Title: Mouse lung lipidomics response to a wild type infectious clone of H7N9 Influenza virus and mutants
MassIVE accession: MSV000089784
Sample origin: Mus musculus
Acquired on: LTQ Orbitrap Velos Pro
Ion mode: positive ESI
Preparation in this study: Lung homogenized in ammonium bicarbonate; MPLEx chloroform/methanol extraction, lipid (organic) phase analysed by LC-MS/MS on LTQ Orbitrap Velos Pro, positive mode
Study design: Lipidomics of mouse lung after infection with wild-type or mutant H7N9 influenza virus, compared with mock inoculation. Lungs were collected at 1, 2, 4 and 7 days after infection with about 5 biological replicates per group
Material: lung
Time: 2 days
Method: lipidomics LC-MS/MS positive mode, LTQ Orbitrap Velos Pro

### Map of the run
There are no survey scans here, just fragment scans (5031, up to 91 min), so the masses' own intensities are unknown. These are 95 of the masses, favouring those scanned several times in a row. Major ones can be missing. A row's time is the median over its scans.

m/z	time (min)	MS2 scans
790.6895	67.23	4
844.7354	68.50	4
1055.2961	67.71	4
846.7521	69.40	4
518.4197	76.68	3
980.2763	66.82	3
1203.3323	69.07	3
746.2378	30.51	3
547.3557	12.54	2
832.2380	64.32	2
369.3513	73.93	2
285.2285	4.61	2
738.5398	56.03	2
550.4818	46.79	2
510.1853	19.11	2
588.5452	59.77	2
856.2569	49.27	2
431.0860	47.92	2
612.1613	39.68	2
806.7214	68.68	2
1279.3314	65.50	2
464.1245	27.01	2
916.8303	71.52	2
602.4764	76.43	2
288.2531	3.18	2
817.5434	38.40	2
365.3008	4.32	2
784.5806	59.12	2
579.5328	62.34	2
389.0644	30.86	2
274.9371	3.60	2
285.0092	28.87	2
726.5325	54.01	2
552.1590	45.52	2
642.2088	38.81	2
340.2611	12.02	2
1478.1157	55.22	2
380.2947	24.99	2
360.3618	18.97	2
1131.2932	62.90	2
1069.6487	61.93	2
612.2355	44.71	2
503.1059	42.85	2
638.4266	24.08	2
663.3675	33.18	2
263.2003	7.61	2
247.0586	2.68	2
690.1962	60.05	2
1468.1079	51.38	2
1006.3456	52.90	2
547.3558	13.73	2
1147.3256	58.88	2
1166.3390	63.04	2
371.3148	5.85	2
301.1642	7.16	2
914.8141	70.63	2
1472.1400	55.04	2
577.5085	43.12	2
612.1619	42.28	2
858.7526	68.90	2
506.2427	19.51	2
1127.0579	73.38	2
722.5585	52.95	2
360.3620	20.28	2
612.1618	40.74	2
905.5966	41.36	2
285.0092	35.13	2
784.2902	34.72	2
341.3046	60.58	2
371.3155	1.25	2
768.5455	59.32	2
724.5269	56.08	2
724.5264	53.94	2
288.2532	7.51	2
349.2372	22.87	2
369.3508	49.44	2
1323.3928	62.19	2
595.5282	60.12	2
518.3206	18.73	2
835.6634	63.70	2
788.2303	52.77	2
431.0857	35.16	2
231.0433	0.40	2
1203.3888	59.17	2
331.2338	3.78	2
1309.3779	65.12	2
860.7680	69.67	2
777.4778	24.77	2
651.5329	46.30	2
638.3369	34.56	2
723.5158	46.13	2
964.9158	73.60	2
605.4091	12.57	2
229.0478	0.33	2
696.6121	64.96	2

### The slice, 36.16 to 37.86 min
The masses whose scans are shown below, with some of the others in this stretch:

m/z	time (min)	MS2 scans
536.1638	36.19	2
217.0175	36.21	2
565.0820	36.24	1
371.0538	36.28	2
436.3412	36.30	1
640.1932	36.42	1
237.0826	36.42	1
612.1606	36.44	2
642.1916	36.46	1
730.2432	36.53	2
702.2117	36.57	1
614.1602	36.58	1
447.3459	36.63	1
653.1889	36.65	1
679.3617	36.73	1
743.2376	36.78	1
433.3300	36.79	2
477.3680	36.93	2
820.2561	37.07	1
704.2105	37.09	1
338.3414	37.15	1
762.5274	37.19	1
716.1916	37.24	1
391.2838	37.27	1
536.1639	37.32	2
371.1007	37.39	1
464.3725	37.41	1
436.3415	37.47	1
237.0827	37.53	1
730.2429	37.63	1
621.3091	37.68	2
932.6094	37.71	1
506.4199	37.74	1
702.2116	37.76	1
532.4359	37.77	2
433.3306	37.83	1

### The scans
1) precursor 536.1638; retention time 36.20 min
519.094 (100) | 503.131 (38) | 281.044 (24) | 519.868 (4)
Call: Reads as siloxane background ion. This scan alone may not settle the call.

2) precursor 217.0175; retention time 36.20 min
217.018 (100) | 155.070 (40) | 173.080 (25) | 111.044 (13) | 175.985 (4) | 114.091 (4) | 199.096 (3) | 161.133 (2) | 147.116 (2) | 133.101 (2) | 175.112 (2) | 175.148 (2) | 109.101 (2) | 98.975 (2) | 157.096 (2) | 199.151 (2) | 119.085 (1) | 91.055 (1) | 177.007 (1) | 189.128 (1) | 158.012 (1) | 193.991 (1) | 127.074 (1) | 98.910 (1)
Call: By mass alone: 111.044 C6H7O2+. No confident formula. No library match.

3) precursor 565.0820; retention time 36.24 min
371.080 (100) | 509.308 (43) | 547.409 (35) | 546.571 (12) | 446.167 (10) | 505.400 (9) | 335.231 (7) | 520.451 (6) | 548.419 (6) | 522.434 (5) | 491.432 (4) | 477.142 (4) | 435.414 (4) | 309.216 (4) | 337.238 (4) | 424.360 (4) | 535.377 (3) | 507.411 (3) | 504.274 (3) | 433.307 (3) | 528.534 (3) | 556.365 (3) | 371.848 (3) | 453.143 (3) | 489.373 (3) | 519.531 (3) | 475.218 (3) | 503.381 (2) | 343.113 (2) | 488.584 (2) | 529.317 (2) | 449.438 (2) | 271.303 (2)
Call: Tentatively dTDP-D-glucose, Cc1cn(C2CC(O)C(COP(=O)(O)OP(=O)(O)OC3OC(CO)C(O)C(O)C3O)O2)c(=O)[nH]c1=O or a related isomer (C16H26N2O16P2, [M+H]+).
Peaks:
371.080: C12H19O13+ loss of C4H8N2O3P2

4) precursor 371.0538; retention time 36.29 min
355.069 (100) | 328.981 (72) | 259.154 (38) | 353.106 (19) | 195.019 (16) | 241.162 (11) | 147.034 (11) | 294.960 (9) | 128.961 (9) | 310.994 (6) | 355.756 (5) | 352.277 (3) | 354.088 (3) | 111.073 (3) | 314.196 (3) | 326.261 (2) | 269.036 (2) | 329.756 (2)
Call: Reads as metal adduct ion. This scan alone may not settle the call.

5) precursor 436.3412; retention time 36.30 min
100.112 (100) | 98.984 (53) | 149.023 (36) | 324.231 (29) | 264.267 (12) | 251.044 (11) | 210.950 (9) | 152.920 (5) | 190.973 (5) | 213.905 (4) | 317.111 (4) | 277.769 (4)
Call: Ion formula probably C26H46NO4+. Another ion of the same compound would help confirm this.
Peaks:
149.023: C8H5O3+

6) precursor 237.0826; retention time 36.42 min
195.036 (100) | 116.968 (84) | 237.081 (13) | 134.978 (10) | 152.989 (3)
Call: Reads as inorganic or metal-containing ion.

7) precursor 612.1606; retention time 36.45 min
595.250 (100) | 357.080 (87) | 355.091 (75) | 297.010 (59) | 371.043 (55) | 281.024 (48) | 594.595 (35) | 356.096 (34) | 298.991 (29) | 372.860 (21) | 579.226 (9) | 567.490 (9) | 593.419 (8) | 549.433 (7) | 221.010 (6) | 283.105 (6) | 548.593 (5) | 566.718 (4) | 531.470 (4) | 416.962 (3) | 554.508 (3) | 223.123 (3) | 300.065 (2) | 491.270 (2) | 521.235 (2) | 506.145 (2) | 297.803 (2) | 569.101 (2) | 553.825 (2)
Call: Reads as siloxane background ion. This scan alone may not settle the call.

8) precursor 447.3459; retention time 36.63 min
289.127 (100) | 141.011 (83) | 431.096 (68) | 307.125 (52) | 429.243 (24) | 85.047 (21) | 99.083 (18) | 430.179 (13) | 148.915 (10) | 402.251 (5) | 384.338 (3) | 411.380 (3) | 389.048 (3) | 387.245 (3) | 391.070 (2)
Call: Ion formula probably C28H47O4+. Another ion of the same compound would help confirm this. Much of the strong signal is not assigned to this ion.

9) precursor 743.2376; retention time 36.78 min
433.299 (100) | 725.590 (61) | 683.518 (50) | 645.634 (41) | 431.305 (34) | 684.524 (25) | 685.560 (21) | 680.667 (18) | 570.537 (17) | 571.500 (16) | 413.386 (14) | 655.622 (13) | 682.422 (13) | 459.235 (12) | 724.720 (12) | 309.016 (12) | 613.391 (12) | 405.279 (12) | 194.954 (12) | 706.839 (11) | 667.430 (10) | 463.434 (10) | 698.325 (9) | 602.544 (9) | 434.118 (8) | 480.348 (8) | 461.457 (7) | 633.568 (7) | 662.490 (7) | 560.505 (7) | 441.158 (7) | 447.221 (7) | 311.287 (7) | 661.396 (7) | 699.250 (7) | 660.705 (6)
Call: Ion formula probably C33H43O19+. This scan alone may not settle the call. Much of the strong signal is not assigned to this ion.

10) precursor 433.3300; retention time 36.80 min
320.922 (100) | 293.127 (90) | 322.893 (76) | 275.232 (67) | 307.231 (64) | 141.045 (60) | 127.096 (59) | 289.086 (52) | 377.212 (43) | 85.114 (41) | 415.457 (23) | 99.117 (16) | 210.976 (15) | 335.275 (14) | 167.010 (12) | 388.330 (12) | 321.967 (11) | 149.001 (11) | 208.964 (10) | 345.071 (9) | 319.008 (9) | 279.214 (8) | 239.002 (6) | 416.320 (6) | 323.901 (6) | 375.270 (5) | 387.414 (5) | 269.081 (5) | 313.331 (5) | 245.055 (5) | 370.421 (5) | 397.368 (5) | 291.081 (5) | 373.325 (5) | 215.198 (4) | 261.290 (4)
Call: Ion formula probably C27H45O4+. Much of the strong signal is not assigned to this ion.

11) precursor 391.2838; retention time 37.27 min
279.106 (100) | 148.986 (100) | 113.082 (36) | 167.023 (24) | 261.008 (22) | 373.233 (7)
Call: Ion formula probably C24H39O4+. This scan alone may not settle the call. Much of the strong signal is not assigned to this ion.

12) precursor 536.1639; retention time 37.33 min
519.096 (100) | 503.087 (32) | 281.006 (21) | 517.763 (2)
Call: Reads as siloxane background ion. This scan alone may not settle the call.

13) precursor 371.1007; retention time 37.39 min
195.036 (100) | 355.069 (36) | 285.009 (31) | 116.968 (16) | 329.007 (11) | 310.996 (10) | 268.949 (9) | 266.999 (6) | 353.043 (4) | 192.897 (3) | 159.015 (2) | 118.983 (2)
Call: Reads as siloxane background ion. This scan alone may not settle the call.

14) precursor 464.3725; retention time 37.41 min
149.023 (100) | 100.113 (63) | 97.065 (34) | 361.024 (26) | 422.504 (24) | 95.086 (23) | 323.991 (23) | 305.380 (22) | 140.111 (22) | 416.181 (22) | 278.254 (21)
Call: By mass alone: 100.113 C6H14N+, 97.065 C6H9O+, 95.086 C7H11+. No confident formula. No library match.

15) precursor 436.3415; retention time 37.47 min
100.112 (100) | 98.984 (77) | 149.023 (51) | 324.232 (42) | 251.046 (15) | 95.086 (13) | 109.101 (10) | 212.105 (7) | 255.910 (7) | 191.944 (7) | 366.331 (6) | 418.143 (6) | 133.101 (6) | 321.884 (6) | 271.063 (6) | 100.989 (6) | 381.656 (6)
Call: By mass alone: 133.101 C10H13+, 109.101 C8H13+, 100.112 C6H14N+, 95.086 C7H11+. No confident formula. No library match.

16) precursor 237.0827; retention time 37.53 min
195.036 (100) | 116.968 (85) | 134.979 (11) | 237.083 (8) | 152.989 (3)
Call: Reads as inorganic or metal-containing ion.

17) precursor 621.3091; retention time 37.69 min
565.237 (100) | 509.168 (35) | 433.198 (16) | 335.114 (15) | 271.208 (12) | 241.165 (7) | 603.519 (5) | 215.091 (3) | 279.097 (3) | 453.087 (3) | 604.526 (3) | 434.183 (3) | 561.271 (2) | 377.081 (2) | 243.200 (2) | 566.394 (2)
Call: Composition C33H51O7P2+; not identified further. This scan alone may not settle the call. Much of the strong signal is not assigned to this ion.

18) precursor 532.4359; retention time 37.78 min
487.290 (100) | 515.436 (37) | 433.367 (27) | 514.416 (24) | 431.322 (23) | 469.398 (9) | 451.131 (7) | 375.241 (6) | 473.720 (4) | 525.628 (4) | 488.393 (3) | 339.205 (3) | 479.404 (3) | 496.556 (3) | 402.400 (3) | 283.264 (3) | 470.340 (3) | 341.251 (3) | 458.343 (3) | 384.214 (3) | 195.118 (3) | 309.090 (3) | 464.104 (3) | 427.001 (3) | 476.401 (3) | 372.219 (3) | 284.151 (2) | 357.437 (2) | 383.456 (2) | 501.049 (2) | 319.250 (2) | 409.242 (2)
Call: Ion formula probably C33H58NO4+. This scan alone may not settle the call. Much of the strong signal is not assigned to this ion.

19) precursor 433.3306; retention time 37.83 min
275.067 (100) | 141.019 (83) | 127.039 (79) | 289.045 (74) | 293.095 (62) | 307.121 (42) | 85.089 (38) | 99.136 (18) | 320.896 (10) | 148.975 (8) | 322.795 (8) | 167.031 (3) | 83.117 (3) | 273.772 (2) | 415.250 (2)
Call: Ion formula probably C27H45O4+. Another ion of the same compound would help confirm this. Much of the strong signal is not assigned to this ion.

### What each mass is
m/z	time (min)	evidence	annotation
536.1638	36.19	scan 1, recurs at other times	probably a siloxane background ion (perhaps background, or a peak's tail)
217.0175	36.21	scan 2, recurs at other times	unknown (perhaps background, or a peak's tail)
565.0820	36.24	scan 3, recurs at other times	tentatively dTDP-D-glucose or an isomer, C16H26N2O16P2 [M+H]+ (perhaps background, or a peak's tail)
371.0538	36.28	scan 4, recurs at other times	probably a metal adduct ion (perhaps background, or a peak's tail)
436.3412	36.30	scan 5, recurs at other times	tentatively C26H46NO4+ (perhaps background, or a peak's tail)
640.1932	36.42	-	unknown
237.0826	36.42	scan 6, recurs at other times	probably an inorganic or metal-containing ion (perhaps background, or a peak's tail)
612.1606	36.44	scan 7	probably a siloxane background ion
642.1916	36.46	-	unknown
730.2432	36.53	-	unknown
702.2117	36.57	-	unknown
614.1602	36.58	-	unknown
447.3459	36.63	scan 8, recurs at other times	tentatively C28H47O4+ (the spectrum may be mixed) (perhaps background, or a peak's tail)
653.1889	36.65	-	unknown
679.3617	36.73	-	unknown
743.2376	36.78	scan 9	tentatively C33H43O19+ (the spectrum may be mixed)
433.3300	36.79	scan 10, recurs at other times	tentatively C27H45O4+ (the spectrum may be mixed) (perhaps background, or a peak's tail)
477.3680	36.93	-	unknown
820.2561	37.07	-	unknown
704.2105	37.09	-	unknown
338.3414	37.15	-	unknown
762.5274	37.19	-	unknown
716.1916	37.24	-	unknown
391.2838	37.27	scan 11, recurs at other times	tentatively C24H39O4+ (the spectrum may be mixed) (perhaps background, or a peak's tail)
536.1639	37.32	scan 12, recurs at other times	probably a siloxane background ion (perhaps background, or a peak's tail)
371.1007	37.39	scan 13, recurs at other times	probably a siloxane background ion (perhaps background, or a peak's tail)
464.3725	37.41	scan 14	unknown
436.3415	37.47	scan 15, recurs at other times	unknown (perhaps background, or a peak's tail)
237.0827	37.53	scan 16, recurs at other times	probably an inorganic or metal-containing ion (perhaps background, or a peak's tail)
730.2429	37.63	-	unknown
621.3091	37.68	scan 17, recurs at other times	probably C33H51O7P2+ (the spectrum may be mixed) (perhaps background, or a peak's tail)
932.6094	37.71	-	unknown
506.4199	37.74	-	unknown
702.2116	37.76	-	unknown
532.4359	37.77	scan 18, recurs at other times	tentatively C33H58NO4+ (the spectrum may be mixed) (perhaps background, or a peak's tail)
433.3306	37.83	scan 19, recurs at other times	tentatively C27H45O4+ (the spectrum may be mixed) (perhaps background, or a peak's tail)